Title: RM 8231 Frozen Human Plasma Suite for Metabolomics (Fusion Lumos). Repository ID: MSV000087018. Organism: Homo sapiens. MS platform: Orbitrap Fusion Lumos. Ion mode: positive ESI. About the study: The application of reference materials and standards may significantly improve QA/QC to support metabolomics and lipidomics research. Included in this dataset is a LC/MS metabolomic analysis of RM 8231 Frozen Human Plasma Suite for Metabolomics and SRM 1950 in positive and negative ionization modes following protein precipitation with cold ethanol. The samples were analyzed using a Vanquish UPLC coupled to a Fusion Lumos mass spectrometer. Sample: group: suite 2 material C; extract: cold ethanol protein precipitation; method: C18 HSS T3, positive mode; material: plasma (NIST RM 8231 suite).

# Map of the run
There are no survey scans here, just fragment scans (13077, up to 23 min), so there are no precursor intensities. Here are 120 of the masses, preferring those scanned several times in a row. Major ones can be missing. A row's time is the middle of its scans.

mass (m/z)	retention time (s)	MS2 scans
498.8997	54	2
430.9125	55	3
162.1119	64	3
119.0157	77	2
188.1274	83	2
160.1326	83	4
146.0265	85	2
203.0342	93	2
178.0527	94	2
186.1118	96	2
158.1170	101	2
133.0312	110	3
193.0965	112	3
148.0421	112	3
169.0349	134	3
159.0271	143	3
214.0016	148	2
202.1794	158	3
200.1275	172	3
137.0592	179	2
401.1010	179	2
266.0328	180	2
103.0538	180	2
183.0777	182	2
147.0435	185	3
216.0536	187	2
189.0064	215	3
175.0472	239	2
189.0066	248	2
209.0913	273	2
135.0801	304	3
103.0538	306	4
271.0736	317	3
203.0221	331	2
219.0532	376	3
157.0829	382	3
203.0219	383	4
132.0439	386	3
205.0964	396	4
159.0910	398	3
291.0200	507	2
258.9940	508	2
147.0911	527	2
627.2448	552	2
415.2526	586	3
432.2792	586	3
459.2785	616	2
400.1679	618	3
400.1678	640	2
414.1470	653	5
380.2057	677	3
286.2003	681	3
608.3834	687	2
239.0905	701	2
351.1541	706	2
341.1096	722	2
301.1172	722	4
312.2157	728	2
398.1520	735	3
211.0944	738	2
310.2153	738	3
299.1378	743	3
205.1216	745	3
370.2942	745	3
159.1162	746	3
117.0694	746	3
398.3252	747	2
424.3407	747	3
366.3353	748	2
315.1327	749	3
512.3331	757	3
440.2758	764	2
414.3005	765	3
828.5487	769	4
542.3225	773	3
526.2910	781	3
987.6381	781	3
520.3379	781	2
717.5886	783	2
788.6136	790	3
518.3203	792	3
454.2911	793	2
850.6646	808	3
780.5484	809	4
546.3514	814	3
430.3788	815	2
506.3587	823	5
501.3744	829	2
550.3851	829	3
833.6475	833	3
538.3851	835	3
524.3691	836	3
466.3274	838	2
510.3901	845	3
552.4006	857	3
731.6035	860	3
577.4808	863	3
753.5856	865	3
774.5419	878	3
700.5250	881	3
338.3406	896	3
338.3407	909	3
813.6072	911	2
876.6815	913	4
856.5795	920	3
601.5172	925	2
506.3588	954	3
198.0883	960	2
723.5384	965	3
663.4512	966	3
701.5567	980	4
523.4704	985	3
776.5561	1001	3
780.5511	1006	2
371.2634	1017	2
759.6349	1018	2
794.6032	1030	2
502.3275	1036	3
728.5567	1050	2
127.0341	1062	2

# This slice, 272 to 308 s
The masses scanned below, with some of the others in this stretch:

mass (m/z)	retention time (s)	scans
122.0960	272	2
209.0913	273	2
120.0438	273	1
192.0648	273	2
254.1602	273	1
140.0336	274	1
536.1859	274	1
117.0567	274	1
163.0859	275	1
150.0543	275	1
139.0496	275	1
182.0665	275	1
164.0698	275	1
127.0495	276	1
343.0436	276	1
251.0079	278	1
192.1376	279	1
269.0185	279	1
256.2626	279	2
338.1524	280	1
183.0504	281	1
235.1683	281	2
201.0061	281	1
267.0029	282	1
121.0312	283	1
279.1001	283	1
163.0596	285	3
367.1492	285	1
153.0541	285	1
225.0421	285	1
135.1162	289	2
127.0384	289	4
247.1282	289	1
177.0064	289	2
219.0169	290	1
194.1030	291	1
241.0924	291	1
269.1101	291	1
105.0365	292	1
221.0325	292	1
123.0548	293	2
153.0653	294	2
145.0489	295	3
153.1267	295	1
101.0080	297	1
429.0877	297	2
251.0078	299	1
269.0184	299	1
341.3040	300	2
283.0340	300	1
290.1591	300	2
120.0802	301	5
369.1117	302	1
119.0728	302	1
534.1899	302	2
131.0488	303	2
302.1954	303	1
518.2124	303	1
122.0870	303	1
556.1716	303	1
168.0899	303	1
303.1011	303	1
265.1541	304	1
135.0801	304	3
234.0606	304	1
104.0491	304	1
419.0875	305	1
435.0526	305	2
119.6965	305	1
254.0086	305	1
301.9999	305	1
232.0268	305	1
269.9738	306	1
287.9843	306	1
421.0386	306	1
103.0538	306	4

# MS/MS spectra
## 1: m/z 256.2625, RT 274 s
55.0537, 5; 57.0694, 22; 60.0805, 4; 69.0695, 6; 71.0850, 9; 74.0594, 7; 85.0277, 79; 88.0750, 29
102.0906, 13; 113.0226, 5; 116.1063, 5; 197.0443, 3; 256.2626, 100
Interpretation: The ion is C16H34NO+.

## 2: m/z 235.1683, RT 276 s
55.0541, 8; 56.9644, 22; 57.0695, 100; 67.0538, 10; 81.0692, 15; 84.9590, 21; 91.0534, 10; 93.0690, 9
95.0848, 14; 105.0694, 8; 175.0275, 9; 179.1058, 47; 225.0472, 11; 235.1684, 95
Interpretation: [M+H]+ of C15H22O2; a weak lead is 3,5-Ditert-butyl-4-hydroxybenzaldehyde, CC(C)(C)c1cc(C=O)cc(C(C)(C)C)c1O or something close to it. (p = 0.53).
Assigned peaks: m/z 55.0541 C4H7+ loss of C11H16O2; m/z 57.0695 C4H9+ loss of C11H14O2; m/z 67.0538 C5H7+ loss of C10H16O2; m/z 81.0692 C6H9+ loss of C9H14O2; m/z 91.0534 C7H7+ loss of C8H16O2; m/z 93.0690 C7H9+ loss of C8H14O2; m/z 95.0848 C7H11+ loss of C8H12O2; m/z 105.0694 C8H9+ loss of C7H14O2; m/z 179.1058 C11H15O2+ loss of C4H8; m/z 235.1684 C15H23O2+ (precursor)
Structure candidates for C15H22O2 [M+H]+, most likely first: 36% 3,5-Ditert-butyl-4-hydroxybenzaldehyde, CC(C)(C)c1cc(C=O)cc(C(C)(C)C)c1O; 12% 3,5-Di-tert-butylsalicylaldehyde, CC(C)(C)c1cc(C=O)c(O)c(C(C)(C)C)c1; 52% none of these

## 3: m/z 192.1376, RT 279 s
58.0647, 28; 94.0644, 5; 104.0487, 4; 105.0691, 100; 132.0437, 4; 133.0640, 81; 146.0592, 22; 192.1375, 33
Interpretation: [M]+ of C12H18NO, probably (4-acetylphenyl)methyl-trimethylazanium, CC(=O)c1ccc(C[N+](C)(C)C)cc1. (p = 0.74).
Assigned peaks: m/z 58.0647 C3H8N+ dimethyliminium; m/z 94.0644 C6H8N+ loss of C6H10O; m/z 104.0487 C7H6N+ loss of C5H12O; m/z 105.0691 C8H9+ loss of C4H9NO; m/z 133.0640 C9H9O+ (piece *Cc1ccc(C(C)=O)cc1); m/z 192.1375 C12H18NO+ (precursor)
Structure candidates for C12H18NO [M]+, most likely first: 74% (4-acetylphenyl)methyl-trimethylazanium, CC(=O)c1ccc(C[N+](C)(C)C)cc1; 26% none of these

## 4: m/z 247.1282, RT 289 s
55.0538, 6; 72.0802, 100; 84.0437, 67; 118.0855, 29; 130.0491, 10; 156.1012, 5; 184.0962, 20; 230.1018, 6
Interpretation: [M+H]+ of C10H18N2O5, probably gamma-glutamylvaline, CC(C)C(NC(=O)CCC(N)C(=O)O)C(=O)O. (p = 0.70).
Assigned peaks: m/z 55.0538 C4H7+ loss of C6H12N2O5; m/z 72.0802 C4H10N+ valine immonium; m/z 84.0437 C4H6NO+ loss of C6H13NO4; m/z 118.0855 C5H12NO2+ (piece *NC(C(=O)O)C(C)C); m/z 130.0491 C5H8NO3+ (piece *C(=O)CCC(N)C(=O)O); m/z 156.1012 C8H14NO2+ loss of C2H5NO3; m/z 184.0962 C9H14NO3+ loss of CH5NO2
Structure candidates for C10H18N2O5 [M+H]+, most likely first: 70% gamma-glutamylvaline, CC(C)C(NC(=O)CCC(N)C(=O)O)C(=O)O; 4% 2-amino-5-[[(1S)-1-carboxybutyl]amino]-5-oxopentanoic acid, CCCC(NC(=O)CCC(N)C(=O)O)C(=O)O; 26% none of these

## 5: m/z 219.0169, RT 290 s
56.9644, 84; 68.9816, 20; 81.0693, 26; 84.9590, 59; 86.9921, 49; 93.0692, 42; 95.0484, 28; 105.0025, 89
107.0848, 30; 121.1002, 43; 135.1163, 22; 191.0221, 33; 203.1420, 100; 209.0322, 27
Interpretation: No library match. No confident formula. Mass differences fit CO to 191.0221, C6H10O5 to 56.9644.

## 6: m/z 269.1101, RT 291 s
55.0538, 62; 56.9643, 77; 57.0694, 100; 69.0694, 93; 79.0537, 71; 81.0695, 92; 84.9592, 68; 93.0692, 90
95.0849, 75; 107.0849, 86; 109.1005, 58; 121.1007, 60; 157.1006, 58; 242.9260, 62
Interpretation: Elutes with scan 4, and the two masses fit one molecule, C10H18N2O5, as [M+H]+ there and [M+Na]+ here. The ion is then C10H18N2NaO5+.
Assigned peaks: m/z 55.0538 C4H7+; m/z 57.0694 C4H9+; m/z 69.0694 C5H9+; m/z 79.0537 C6H7+ loss of C4H11N2NaO5; m/z 81.0695 C6H9+ loss of C4H9N2NaO5; m/z 93.0692 C7H9+ loss of C3H9N2NaO5; m/z 95.0849 C7H11+ loss of C3H7N2NaO5; m/z 107.0849 C8H11+ loss of C2H7N2NaO5; m/z 109.1005 C8H13+ loss of C2H5N2NaO5; m/z 121.1007 C9H13+ loss of CH5N2NaO5

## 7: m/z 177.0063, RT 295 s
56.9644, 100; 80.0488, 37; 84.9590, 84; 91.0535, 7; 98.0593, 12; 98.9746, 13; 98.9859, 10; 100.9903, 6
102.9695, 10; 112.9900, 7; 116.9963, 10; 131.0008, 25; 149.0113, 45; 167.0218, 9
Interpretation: Reads as calcium adduct ion (CaC4H9O5+). (p = 0.90)

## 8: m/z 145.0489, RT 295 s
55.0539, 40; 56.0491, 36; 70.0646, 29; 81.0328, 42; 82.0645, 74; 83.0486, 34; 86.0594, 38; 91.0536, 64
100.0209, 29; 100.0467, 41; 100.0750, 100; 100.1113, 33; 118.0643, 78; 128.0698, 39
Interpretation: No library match. No confident formula. Mass differences fit CH2O2 + H2O to 81.0328. Fragments with one fitting formula: 91.0536 C7H7+, 83.0486 C5H7O+, 82.0645 C5H8N+, 81.0328 C5H5O+, 55.0539 C4H7+.

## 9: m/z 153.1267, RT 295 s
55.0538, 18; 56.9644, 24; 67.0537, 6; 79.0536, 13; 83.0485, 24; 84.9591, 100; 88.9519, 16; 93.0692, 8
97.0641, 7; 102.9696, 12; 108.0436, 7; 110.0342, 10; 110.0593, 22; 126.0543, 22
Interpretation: Likely formula C10H16O ([M+H]+, ion C10H17O+). Some main peaks are unassigned, so the spectrum may be mixed.

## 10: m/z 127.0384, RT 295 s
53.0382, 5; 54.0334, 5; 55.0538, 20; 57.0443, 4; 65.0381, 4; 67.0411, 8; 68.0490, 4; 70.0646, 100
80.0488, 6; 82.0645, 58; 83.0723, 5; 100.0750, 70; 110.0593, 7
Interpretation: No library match. No confident formula. Fragments with one fitting formula: 55.0538 C4H7+, 54.0334 C3H4N+.

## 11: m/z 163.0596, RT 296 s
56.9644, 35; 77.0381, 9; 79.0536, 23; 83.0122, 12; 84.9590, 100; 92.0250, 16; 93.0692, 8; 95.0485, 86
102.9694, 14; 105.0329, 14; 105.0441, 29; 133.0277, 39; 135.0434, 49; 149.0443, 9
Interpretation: Best ion formula, uncertain: C6H11O5+. Some main peaks are unassigned, so the spectrum may be mixed.

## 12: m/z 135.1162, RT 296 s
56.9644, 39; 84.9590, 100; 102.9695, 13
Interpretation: Best ion formula, uncertain: C10H15+. This ion alone may not settle the call. Some main peaks are unassigned, so the spectrum may be mixed.

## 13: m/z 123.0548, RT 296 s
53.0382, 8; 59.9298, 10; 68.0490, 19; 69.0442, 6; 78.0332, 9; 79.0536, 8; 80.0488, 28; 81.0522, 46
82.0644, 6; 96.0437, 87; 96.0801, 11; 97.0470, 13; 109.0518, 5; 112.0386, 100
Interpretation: Likely formula C6H6N2O ([M+H]+, ion C6H7N2O+). Some main peaks are unassigned, so the spectrum may be mixed.

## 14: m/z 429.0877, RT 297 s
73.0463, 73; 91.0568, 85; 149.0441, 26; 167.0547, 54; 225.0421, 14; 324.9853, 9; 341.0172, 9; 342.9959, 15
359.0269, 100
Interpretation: Reads as siloxane background ion. (p = 0.95)

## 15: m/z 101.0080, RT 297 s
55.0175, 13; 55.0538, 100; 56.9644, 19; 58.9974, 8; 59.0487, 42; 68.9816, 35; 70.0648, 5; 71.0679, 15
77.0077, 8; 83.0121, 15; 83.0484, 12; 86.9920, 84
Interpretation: Reads as magnesium adduct ion (MgC2H5O3+). A better scan would help confirm this. (p = 0.95)

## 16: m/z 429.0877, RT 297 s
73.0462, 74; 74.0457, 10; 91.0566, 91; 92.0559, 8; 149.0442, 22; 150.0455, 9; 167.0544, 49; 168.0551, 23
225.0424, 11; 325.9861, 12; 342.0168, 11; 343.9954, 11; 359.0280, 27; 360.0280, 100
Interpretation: Reads as siloxane background ion. A better scan would help confirm this. (p = 0.93)

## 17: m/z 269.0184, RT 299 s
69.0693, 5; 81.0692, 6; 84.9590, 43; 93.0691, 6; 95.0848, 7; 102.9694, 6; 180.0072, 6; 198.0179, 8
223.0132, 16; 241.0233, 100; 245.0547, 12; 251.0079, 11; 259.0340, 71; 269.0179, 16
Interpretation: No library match. No confident formula. Mass differences fit H2O to 251.0079, CO to 241.0233, CH2O2 to 223.0132. Fragments with one fitting formula: 93.0691 C7H9+.

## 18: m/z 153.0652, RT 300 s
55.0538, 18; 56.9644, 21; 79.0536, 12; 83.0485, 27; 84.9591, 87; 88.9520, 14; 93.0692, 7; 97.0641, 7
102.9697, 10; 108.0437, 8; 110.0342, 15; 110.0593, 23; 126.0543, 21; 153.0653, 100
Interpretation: Best ion formula, uncertain: C7H9N2O2+. The call may need more than this one scan.

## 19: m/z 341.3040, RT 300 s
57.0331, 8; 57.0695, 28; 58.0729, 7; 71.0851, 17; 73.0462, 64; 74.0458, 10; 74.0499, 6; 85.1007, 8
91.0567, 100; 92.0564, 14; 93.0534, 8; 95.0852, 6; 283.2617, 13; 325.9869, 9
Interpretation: The ion is C21H41O3+. A better scan would help confirm this. Some main peaks are unassigned, so the spectrum may be mixed.

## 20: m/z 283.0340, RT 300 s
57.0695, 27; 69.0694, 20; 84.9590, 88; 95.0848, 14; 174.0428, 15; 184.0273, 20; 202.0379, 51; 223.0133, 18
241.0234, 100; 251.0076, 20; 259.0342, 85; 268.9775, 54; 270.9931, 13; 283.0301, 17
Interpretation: Best ion formula, uncertain: C12H9F2N2O2S+.

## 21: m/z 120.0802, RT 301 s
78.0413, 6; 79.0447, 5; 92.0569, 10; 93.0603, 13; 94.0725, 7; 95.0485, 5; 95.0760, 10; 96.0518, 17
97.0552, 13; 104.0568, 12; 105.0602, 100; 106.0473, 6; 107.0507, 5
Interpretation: The ion is C8H10N+. May be an in-source fragment. Some main peaks are unassigned, so the spectrum may be mixed.

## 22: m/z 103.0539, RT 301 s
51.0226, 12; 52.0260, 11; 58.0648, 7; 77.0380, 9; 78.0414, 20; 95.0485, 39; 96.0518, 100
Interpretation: The ion is C8H7+. This ion alone may not settle the call. Some main peaks are unassigned, so the spectrum may be mixed.

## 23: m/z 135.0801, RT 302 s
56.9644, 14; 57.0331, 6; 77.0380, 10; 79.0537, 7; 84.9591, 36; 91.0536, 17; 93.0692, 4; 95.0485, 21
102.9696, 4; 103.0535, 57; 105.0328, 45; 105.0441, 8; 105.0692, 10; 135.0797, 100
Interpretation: Likely formula C9H10O ([M+H]+, ion C9H11O+). (p = 0.88).
Assigned peaks: m/z 57.0331 C3H5O+ loss of C6H6; m/z 77.0380 C6H5+ loss of C3H6O; m/z 79.0537 C6H7+ loss of C3H4O; m/z 91.0536 C7H7+ loss of C2H4O; m/z 93.0692 C7H9+ loss of C2H2O; m/z 95.0485 C6H7O+ loss of C3H4; m/z 103.0535 C8H7+ loss of CH4O; m/z 105.0328 C7H5O+ loss of C2H6; m/z 105.0692 C8H9+ loss of CH2O; m/z 135.0797 C9H11O+ (precursor)
Structure candidates for C9H10O [M+H]+, most likely first: 49% 1-methoxyethenylbenzene, C=C(OC)c1ccccc1; 9% 1-methoxycubane, COC12C3C4C5C3C1C5C42; 6% 4-(methoxymethyl)cyclohepta-1,2,4,6-tetraene, COCC1=CC=CC=C=C1; 36% none of these

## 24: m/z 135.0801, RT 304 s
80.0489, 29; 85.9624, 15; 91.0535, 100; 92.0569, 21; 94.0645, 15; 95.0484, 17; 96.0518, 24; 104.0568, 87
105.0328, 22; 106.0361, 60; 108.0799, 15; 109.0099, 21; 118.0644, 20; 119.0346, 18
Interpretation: Likely formula C9H10O ([M+H]+, ion C9H11O+). Some main peaks are unassigned, so the spectrum may be mixed.

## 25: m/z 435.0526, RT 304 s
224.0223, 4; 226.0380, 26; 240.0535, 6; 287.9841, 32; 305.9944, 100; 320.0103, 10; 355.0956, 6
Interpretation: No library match. No confident formula.

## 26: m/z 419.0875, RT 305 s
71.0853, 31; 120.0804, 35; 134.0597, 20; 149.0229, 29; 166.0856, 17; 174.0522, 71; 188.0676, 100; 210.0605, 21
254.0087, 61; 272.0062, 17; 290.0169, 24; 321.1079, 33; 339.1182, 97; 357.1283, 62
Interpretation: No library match. No confident formula. Fragments with one fitting formula: 120.0804 C8H10N+, 71.0853 C5H11+.

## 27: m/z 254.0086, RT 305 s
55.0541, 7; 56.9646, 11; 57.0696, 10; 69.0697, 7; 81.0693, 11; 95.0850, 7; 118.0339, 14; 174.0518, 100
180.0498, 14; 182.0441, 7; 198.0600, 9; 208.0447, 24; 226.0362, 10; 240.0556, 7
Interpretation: Best ion formula, uncertain: C8H9NNaO5S+. (p = 0.56).
Assigned peaks: m/z 55.0541 C4H7+ loss of C4H2NNaO5S; m/z 69.0697 C5H9+ loss of C3NNaO5S; m/z 81.0693 C6H9+ loss of C2NNaO5S; m/z 174.0518 C8H9NNaO2+ loss of SO3; m/z 182.0441 C8H8NO4+ loss of HNaOS

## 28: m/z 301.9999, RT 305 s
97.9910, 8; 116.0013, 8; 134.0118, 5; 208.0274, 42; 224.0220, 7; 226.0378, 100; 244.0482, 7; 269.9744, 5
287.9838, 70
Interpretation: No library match. No confident formula.

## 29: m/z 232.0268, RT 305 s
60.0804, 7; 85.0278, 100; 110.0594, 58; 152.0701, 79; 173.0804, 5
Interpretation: [M+H]+ of C8H9NO5S, probably Paracetamol sulfate, CC(=O)Nc1ccc(OS(=O)(=O)O)cc1. (p = 0.80). Class: Organic sulfuric acids and derivatives.
Assigned peaks: m/z 85.0278 C4H5O2+ loss of C4H5NO3S; m/z 110.0594 C6H8NO+ loss of C2H2O4S; m/z 152.0701 C8H10NO2+ (piece *Oc1ccc(NC(C)=O)cc1)
Structure candidates for C8H9NO5S [M+H]+, most likely first: 80% Paracetamol sulfate, CC(=O)Nc1ccc(OS(=O)(=O)O)cc1; 20% none of these

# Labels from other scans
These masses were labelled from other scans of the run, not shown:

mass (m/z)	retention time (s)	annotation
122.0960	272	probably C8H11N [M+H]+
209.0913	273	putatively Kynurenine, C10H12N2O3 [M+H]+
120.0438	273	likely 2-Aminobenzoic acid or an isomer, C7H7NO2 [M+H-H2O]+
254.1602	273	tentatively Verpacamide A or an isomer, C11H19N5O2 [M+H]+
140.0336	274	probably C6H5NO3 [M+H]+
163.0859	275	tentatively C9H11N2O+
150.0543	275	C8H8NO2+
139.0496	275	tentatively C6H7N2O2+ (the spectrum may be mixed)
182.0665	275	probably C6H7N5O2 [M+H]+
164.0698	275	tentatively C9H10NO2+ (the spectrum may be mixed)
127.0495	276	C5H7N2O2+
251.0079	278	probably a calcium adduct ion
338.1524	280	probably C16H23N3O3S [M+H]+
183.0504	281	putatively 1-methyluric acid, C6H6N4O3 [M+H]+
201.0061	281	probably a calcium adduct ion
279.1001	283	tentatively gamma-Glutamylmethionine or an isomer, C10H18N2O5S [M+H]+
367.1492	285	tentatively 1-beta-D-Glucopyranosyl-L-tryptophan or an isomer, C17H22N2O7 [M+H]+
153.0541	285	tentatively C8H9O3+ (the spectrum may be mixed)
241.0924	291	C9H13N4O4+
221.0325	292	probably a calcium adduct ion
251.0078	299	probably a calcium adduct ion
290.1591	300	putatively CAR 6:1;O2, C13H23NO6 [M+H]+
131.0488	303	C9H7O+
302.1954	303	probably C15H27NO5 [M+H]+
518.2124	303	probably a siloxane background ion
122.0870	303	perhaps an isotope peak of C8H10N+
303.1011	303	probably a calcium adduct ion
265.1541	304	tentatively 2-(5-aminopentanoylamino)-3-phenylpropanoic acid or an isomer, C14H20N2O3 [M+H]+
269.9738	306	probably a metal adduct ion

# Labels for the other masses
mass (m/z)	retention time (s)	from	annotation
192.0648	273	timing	probably [M+H-NH3]+ of the molecule that gives 209.0913 (putatively Kynurenine)
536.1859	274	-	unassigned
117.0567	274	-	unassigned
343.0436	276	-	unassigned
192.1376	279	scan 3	likely (4-acetylphenyl)methyl-trimethylazanium, C12H18NO [M]+
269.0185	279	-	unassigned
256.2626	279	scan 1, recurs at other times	probably C16H34NO+ (perhaps background, or a peak's tail)
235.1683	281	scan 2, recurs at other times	tentatively 3,5-Ditert-butyl-4-hydroxybenzaldehyde or an isomer, C15H22O2 [M+H]+, usually a lab contaminant (perhaps background, or a peak's tail)
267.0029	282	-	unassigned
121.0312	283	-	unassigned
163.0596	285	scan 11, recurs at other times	tentatively C6H11O5+ (the spectrum may be mixed) (perhaps background, or a peak's tail)
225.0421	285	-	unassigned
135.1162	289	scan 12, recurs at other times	tentatively C10H15+ (the spectrum may be mixed) (perhaps background, or a peak's tail)
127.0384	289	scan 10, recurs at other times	unassigned (perhaps background, or a peak's tail)
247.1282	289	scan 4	likely gamma-glutamylvaline, C10H18N2O5 [M+H]+
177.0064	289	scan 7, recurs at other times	probably a calcium adduct ion (perhaps background, or a peak's tail)
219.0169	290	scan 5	unassigned
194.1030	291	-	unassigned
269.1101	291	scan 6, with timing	probably [M+Na]+ of the molecule that gives 247.1282 (likely gamma-glutamylvaline)
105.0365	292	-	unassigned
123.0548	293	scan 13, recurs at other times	probably C6H6N2O [M+H]+ (the spectrum may be mixed) (perhaps background, or a peak's tail)
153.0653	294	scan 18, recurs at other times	tentatively C7H9N2O2+ (perhaps background, or a peak's tail)
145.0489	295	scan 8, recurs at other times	unassigned (perhaps background, or a peak's tail)
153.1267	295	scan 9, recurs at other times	probably C10H16O [M+H]+ (the spectrum may be mixed) (perhaps background, or a peak's tail)
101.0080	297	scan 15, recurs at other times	probably a magnesium adduct ion (perhaps background, or a peak's tail)
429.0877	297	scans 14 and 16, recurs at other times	probably a siloxane background ion (perhaps background, or a peak's tail)
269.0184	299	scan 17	unassigned
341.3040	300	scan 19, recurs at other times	probably C21H41O3+ (the spectrum may be mixed) (perhaps background, or a peak's tail)
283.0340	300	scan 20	tentatively C12H9F2N2O2S+
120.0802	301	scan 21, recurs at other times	probably C8H10N+ (the spectrum may be mixed) (perhaps background, or a peak's tail)
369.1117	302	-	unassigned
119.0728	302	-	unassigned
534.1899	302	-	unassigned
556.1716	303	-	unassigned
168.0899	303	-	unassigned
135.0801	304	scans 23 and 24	probably C9H10O [M+H]+
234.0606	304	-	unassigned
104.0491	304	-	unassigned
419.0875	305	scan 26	unassigned
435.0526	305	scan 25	unassigned
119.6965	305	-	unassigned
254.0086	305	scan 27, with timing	probably [M+Na]+ of the molecule that gives 232.0268 (likely Paracetamol sulfate)
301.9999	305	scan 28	unassigned
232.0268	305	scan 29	likely Paracetamol sulfate, C8H9NO5S [M+H]+
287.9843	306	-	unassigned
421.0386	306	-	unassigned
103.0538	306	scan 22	probably C8H7+ (the spectrum may be mixed)

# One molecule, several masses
- At 273 s, 2 masses probably come from one molecule, putatively Kynurenine (C10H12N2O3): 209.0913 [M+H]+ and 192.0648 [M+H-NH3]+.
- At 289 s, 2 masses probably come from one molecule, likely gamma-glutamylvaline (C10H18N2O5): 247.1282 [M+H]+ and 269.1101 [M+Na]+.
- At 305 s, 2 masses probably come from one molecule, likely Paracetamol sulfate (C8H9NO5S): 232.0268 [M+H]+ and 254.0086 [M+Na]+.